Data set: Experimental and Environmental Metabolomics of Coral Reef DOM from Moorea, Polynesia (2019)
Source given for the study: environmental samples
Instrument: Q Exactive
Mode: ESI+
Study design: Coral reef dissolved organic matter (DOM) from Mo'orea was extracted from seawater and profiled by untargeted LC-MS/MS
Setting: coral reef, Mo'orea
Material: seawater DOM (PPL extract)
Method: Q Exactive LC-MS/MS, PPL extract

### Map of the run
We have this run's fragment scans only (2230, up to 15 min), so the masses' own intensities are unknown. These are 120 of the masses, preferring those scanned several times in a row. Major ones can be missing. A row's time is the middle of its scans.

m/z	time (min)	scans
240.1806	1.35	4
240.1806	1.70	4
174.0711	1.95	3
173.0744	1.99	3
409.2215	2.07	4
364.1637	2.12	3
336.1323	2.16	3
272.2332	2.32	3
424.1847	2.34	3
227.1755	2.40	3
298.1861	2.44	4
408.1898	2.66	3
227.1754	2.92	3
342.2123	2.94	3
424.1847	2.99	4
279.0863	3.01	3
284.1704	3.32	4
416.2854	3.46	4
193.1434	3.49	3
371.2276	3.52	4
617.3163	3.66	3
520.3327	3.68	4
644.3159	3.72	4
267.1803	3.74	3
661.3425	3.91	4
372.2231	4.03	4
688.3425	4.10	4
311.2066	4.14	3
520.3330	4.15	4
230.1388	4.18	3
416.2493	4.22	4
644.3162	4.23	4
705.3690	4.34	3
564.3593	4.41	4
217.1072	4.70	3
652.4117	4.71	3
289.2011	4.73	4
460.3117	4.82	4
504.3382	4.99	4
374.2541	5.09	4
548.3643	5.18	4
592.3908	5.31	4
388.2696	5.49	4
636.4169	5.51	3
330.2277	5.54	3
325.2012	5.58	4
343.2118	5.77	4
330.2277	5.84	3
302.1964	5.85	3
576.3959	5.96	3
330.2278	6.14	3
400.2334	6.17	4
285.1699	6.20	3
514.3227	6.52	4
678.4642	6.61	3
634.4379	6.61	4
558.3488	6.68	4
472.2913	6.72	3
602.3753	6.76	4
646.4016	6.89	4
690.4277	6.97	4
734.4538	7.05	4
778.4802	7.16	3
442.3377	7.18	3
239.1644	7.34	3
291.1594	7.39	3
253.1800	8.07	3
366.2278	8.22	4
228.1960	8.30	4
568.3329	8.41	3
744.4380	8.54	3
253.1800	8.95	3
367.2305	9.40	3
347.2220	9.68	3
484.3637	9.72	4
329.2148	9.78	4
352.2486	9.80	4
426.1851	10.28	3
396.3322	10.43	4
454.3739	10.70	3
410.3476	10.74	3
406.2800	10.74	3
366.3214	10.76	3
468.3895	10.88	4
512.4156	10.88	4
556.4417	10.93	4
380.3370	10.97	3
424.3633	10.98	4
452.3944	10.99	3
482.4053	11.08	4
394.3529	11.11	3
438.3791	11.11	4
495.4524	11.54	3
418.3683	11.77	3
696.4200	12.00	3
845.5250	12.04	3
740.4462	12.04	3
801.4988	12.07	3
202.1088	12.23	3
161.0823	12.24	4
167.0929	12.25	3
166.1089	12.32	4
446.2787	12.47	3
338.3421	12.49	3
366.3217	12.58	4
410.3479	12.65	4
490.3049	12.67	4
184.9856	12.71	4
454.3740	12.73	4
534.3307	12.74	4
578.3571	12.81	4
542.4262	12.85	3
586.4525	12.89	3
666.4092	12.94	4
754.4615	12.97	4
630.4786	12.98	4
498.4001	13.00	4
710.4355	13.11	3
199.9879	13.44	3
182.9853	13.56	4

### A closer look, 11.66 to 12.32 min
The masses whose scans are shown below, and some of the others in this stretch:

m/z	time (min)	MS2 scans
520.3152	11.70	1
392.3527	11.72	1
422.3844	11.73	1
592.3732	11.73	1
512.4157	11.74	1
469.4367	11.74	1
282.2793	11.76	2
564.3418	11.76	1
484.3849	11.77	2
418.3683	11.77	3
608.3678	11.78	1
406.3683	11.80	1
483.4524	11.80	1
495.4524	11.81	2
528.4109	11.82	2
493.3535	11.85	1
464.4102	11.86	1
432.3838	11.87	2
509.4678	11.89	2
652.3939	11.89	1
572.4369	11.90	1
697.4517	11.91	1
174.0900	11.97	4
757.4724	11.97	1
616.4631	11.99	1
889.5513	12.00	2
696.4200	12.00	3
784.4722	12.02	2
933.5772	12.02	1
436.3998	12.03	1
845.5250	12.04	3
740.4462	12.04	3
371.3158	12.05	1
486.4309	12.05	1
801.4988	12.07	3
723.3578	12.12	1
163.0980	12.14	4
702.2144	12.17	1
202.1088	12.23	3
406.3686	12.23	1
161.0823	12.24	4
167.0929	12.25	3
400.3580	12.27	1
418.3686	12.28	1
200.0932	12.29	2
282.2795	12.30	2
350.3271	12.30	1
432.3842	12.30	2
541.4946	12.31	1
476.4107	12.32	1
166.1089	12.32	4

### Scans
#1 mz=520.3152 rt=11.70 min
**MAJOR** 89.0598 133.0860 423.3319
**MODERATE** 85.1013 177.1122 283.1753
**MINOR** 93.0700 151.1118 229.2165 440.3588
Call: By mass alone: 151.1118 C10H15O+, 93.0700 C7H9+, 89.0598 C4H9O2+, 85.1013 C6H13+. Commonly read as 89.0598 (polyethylene glycol unit), though other structures fit. Formula: undetermined. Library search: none.

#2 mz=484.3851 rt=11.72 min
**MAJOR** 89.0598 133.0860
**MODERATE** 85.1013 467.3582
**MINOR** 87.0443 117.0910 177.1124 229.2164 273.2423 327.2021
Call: Mass differences fit NH3 to 467.3582. Tentatively CCCCCCCCCCOCCOCCOCCOCCOCCOCCOCCO or a related isomer (C24H50O8, [M+NH4]+). Class: Organooxygen compounds.

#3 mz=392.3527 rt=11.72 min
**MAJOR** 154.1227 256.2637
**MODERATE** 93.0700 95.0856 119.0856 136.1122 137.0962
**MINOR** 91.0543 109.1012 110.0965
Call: Composition C25H46NO2+; not identified further.

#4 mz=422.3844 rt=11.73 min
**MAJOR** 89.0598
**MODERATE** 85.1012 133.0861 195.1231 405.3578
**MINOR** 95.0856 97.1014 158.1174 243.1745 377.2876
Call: Mass differences fit NH3 to 405.3578. Tentatively 2-[2-[2-(2-pentadecoxyethoxy)ethoxy]ethoxy]ethanol, CCCCCCCCCCCCCCCOCCOCCOCCOCCO or a related isomer (C23H48O5, [M+NH4]+). Class: Organooxygen compounds.

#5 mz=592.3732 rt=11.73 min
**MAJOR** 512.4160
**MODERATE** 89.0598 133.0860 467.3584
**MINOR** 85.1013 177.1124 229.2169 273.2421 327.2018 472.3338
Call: Mass differences fit SO3 to 512.4160. Ion formula probably C26H58NO11S+.

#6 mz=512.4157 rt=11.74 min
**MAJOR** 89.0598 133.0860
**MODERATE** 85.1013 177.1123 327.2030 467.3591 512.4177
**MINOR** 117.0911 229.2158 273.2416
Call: Mass differences fit C2H7N to 467.3591. C26H58NO8+; most likely C26H54O8 as [M+NH4]+. No structure assigned. Class: Organooxygen compounds.
Possible structures for C26H54O8 [M+NH4]+ (probability):
  Dodecylheptaglycol, CCCCCCCCCCCCOCCOCCOCCOCCOCCOCCOCCO, p=26%
  CCCCCCCCCCOCCOCCOCCOCCOCCOCCOCCOCC, p=19%
  something else, p=55%

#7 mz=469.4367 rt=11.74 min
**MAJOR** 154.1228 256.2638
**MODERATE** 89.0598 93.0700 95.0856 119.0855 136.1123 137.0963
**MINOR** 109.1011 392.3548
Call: Ion formula probably C28H57N2O3+. This ion alone may not settle the call.

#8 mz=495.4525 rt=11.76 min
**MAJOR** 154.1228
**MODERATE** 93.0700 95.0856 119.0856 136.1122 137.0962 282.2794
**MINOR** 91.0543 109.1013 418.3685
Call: Ion formula probably C30H59N2O3+. This ion alone may not settle the call.

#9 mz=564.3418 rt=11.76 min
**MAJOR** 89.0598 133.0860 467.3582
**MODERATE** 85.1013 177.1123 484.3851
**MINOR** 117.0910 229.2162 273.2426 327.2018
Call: Mass differences fit SO3 to 484.3851. By mass alone: 117.0910 C6H13O2+, 89.0598 C4H9O2+, 85.1013 C6H13+. Commonly read as 89.0598 (polyethylene glycol unit), though other structures fit. Formula: undetermined. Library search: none.

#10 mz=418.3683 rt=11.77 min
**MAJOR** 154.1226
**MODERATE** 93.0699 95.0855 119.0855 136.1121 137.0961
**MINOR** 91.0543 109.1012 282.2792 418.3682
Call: Ion formula probably C27H48NO2+.

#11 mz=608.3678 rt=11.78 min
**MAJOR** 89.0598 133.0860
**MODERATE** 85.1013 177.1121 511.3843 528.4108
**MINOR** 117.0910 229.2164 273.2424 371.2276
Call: Mass differences fit SO3 to 528.4108. By mass alone: 117.0910 C6H13O2+, 89.0598 C4H9O2+, 85.1013 C6H13+. Commonly read as 89.0598 (polyethylene glycol unit), though other structures fit. Formula: undetermined. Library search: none.

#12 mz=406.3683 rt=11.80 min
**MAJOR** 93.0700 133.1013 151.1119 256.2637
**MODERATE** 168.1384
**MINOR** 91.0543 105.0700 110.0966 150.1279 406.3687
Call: Composition C26H48NO2+; not identified further.

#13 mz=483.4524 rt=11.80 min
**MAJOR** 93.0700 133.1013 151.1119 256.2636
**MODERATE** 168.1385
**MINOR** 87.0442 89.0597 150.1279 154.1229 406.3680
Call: Ion formula probably C29H59N2O3+. This ion alone may not settle the call.

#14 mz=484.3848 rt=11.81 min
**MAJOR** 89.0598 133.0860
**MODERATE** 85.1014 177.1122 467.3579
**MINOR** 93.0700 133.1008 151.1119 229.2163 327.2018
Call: Mass differences fit NH3 to 467.3579. Tentatively CCCCCCCCCCOCCOCCOCCOCCOCCOCCOCCO or a related isomer (C24H50O8, [M+NH4]+). Class: Organooxygen compounds.

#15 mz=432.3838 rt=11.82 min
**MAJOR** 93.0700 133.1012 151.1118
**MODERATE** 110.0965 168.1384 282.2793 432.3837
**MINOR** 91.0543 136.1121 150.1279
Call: C28H50NO2+; most likely C28H49NO2 as [M+H]+. No structure assigned.

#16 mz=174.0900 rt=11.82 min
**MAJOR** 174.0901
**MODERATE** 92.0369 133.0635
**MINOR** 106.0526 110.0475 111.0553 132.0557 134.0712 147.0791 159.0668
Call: Mass differences fit HCN to 147.0791. By mass alone: 134.0712 C7H8N3+, 132.0557 C7H6N3+. Formula: undetermined. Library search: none.

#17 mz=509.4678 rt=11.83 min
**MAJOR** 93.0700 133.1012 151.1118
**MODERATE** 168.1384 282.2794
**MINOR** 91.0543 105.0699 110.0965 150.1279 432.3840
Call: Ion formula probably C31H61N2O3+. This ion alone may not settle the call.

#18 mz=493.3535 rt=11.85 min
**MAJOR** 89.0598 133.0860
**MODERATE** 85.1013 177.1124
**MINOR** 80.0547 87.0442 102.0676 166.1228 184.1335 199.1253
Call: By mass alone: 166.1228 C10H16NO+, 89.0598 C4H9O2+, 87.0442 C4H7O2+, 85.1013 C6H13+. Commonly read as 89.0598 (polyethylene glycol unit), though other structures fit. Formula: undetermined. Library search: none.

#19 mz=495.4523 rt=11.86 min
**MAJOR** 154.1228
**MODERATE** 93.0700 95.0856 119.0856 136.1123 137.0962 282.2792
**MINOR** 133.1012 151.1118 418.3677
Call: Ion formula probably C30H59N2O3+. This ion alone may not settle the call.

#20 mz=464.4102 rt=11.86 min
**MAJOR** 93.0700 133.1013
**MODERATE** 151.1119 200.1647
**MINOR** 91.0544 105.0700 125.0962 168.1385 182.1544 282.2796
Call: C29H54NO3+; most likely C29H53NO3 as [M+H]+. No structure assigned.

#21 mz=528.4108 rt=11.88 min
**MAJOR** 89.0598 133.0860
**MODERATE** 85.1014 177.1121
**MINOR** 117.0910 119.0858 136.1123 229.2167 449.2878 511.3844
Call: C26H58NO9+; most likely C26H54O9 as [M+NH4]+. No structure assigned. Class: Organooxygen compounds.
Possible structures for C26H54O9 [M+NH4]+ (probability):
  CCCCCCCCCCOCCOCCOCCOCCOCCOCCOCCOCCO, p=46%
  CC(C)CCCCCCCOCCOCCOCCOCCOCCOCCOCCOCCO, p=5%
  something else, p=49%

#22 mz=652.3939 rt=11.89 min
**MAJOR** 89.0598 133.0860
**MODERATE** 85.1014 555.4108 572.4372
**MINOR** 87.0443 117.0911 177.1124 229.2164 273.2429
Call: Mass differences fit SO3 to 572.4372. By mass alone: 117.0911 C6H13O2+, 89.0598 C4H9O2+, 87.0443 C4H7O2+, 85.1014 C6H13+. Commonly read as 89.0598 (polyethylene glycol unit), though other structures fit. Formula: undetermined. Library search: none.

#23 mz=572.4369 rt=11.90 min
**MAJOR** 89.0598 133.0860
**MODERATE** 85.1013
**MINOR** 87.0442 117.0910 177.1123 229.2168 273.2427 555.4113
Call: Composition C28H62NO10+; not identified further.

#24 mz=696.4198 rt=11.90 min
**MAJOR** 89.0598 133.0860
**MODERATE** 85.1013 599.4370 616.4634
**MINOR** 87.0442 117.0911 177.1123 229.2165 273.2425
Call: Mass differences fit SO3 to 616.4634. By mass alone: 117.0911 C6H13O2+, 89.0598 C4H9O2+, 87.0442 C4H7O2+, 85.1013 C6H13+. Commonly read as 89.0598 (polyethylene glycol unit), though other structures fit. Formula: undetermined. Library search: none.

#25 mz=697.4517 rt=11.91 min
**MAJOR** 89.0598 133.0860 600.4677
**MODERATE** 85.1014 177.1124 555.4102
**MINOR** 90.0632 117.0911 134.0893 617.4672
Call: By mass alone: 117.0911 C6H13O2+, 89.0598 C4H9O2+, 85.1014 C6H13+. Commonly read as 89.0598 (polyethylene glycol unit), though other structures fit. Formula: undetermined. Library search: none.

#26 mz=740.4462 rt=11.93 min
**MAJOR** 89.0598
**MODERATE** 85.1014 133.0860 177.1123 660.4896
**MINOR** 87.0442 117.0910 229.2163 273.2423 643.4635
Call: Mass differences fit SO3 to 660.4896. By mass alone: 117.0910 C6H13O2+, 89.0598 C4H9O2+, 87.0442 C4H7O2+, 85.1014 C6H13+. Commonly read as 89.0598 (polyethylene glycol unit), though other structures fit. Formula: undetermined. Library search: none.

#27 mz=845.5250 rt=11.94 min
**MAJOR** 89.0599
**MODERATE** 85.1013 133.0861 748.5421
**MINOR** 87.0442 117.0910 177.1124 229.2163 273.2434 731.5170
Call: By mass alone: 117.0910 C6H13O2+, 89.0599 C4H9O2+, 87.0442 C4H7O2+, 85.1013 C6H13+. Commonly read as 89.0599 (polyethylene glycol unit), though other structures fit. Formula: undetermined. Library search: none.

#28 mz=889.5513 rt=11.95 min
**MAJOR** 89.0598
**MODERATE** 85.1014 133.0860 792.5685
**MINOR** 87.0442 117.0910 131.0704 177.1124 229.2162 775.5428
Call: By mass alone: 117.0910 C6H13O2+, 89.0598 C4H9O2+, 87.0442 C4H7O2+, 85.1014 C6H13+. Commonly read as 89.0598 (polyethylene glycol unit), though other structures fit. Formula: undetermined. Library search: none.

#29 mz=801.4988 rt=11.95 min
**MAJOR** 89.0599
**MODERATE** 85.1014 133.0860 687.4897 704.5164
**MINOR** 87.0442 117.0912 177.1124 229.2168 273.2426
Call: By mass alone: 117.0912 C6H13O2+, 89.0599 C4H9O2+, 87.0442 C4H7O2+, 85.1014 C6H13+. Commonly read as 89.0599 (polyethylene glycol unit), though other structures fit. Formula: undetermined. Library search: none.

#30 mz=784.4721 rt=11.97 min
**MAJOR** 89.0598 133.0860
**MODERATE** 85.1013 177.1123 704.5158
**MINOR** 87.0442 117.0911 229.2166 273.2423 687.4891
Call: Mass differences fit SO3 to 704.5158. By mass alone: 117.0911 C6H13O2+, 89.0598 C4H9O2+, 87.0442 C4H7O2+, 85.1013 C6H13+. Commonly read as 89.0598 (polyethylene glycol unit), though other structures fit. Formula: undetermined. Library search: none.

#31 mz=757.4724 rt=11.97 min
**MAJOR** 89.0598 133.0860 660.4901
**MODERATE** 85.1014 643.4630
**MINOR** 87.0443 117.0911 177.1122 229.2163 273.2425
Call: By mass alone: 117.0911 C6H13O2+, 89.0598 C4H9O2+, 87.0443 C4H7O2+, 85.1014 C6H13+. Commonly read as 89.0598 (polyethylene glycol unit), though other structures fit. Formula: undetermined. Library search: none.

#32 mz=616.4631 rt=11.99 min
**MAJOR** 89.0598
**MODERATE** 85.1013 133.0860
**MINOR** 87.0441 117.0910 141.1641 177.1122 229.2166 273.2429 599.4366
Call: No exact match. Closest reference: Polidocanol, CCCCCCCCCCCCOCCOCCOCCOCCOCCOCCOCCOCCOCCO ([M+NH4]+ 600.4681), shifted by +15.9949 (+O). (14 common, 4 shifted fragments) Formula C30H62O11, [M+NH4]+. Reads as an extra oxygen (hydroxylated or oxidized form). The formula is firmer than the structure.

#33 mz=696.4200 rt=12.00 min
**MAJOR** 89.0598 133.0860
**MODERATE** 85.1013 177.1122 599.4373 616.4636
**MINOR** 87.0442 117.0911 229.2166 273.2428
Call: Mass differences fit SO3 to 616.4636. By mass alone: 117.0911 C6H13O2+, 89.0598 C4H9O2+, 87.0442 C4H7O2+, 85.1013 C6H13+. Commonly read as 89.0598 (polyethylene glycol unit), though other structures fit. Formula: undetermined. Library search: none.

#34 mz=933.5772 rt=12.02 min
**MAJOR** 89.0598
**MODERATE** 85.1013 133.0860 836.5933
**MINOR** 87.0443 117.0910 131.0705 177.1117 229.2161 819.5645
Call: By mass alone: 117.0910 C6H13O2+, 89.0598 C4H9O2+, 87.0443 C4H7O2+, 85.1013 C6H13+. Commonly read as 89.0598 (polyethylene glycol unit), though other structures fit. Formula: undetermined. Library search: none.

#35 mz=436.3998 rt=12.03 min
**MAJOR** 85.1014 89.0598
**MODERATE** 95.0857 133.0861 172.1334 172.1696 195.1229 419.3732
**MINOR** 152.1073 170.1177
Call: Composition C24H54NO5+; not identified further. Class: Organooxygen compounds.

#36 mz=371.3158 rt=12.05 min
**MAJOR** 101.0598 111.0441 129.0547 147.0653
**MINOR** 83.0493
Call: C22H42O4, seen as [M+H]+. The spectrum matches Di(2-ethylhexyl) adipate, C(C)CCC(CC)COC(=O)CCCCC(=O)OCC(CC)CCCC (MSI level 2).

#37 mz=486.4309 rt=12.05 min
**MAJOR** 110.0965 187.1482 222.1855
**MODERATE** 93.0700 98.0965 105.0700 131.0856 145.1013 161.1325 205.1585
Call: Composition C32H56NO2+; not identified further.

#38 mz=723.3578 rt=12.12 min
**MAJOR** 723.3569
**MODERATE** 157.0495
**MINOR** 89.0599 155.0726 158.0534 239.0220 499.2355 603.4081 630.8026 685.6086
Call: By mass alone: 157.0495 C7H9O4+, 89.0599 C4H9O2+. Commonly read as 89.0599 (polyethylene glycol unit), though other structures fit. Formula: undetermined. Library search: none.

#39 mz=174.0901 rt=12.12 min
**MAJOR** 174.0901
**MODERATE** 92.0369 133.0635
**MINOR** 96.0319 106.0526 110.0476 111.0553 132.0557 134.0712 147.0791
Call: Mass differences fit HCN to 147.0791. By mass alone: 134.0712 C7H8N3+, 132.0557 C7H6N3+. Formula: undetermined. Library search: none.

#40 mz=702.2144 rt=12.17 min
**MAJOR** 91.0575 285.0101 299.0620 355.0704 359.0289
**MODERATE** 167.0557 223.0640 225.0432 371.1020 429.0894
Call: Reads as siloxane background ion.

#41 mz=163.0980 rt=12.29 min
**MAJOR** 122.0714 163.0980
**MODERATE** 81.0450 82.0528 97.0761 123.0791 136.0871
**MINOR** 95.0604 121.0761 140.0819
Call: Composition C8H11N4+; not identified further.

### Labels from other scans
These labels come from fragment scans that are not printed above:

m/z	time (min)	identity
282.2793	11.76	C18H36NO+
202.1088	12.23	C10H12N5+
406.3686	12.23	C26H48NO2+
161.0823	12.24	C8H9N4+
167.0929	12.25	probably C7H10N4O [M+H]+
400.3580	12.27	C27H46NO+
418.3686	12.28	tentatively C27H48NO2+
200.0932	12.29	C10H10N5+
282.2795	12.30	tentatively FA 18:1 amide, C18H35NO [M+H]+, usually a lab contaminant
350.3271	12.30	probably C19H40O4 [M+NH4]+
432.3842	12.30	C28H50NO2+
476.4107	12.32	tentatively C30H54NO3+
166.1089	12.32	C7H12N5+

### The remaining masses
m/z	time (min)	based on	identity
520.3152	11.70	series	probably an ethoxylated polymer, in a series 44.026 Da apart in neutral mass
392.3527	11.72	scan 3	C25H46NO2+
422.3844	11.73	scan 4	tentatively 2-[2-[2-(2-pentadecoxyethoxy)ethoxy]ethoxy]ethanol or an isomer, C23H48O5 [M+NH4]+, usually a lab contaminant
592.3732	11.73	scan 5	tentatively C26H58NO11S+
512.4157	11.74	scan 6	probably C26H54O8 [M+NH4]+
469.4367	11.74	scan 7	tentatively C28H57N2O3+
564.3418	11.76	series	probably an ethoxylated polymer, in a series 44.026 Da apart in neutral mass
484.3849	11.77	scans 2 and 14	tentatively CCCCCCCCCCOCCOCCOCCOCCOCCOCCOCCO or an isomer, C24H50O8 [M+NH4]+, usually a lab contaminant
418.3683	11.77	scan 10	tentatively C27H48NO2+
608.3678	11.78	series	probably an ethoxylated polymer, in a series 44.026 Da apart in neutral mass
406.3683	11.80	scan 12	C26H48NO2+
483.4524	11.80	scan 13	tentatively C29H59N2O3+
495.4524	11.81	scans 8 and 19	tentatively C30H59N2O3+
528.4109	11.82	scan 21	probably C26H54O9 [M+NH4]+, in a PEG-type series, so probably a contaminant
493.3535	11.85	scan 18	unassigned
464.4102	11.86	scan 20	probably C29H53NO3 [M+H]+
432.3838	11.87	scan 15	probably C28H49NO2 [M+H]+
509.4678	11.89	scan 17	tentatively C31H61N2O3+
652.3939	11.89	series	probably an ethoxylated polymer, in a series 44.026 Da apart in neutral mass
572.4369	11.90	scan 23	C28H62NO10+, in a PEG-type series, so probably a contaminant
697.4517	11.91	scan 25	unassigned
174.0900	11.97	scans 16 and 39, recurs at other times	unassigned (perhaps background, or a peak's tail)
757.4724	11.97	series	probably an ethoxylated polymer, in a series 44.026 Da apart in neutral mass
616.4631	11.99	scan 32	probably C30H62O11 [M+NH4]+, in a PEG-type series, so probably a contaminant
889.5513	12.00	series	probably an ethoxylated polymer, in a series 44.026 Da apart in neutral mass
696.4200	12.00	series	probably an ethoxylated polymer, in a series 44.026 Da apart in neutral mass
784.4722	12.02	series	probably an ethoxylated polymer, in a series 44.026 Da apart in neutral mass
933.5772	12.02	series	probably an ethoxylated polymer, in a series 44.026 Da apart in neutral mass
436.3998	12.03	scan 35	C24H54NO5+
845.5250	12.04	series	probably an ethoxylated polymer, in a series 44.026 Da apart in neutral mass
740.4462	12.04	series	probably an ethoxylated polymer, in a series 44.026 Da apart in neutral mass
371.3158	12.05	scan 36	putatively Di(2-ethylhexyl) adipate, C22H42O4 [M+H]+, usually a lab contaminant
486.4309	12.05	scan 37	C32H56NO2+
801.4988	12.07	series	probably an ethoxylated polymer, in a series 44.026 Da apart in neutral mass
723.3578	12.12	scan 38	unassigned
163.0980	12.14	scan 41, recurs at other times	C8H11N4+ (perhaps background, or a peak's tail)
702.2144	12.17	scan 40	probably a siloxane background ion
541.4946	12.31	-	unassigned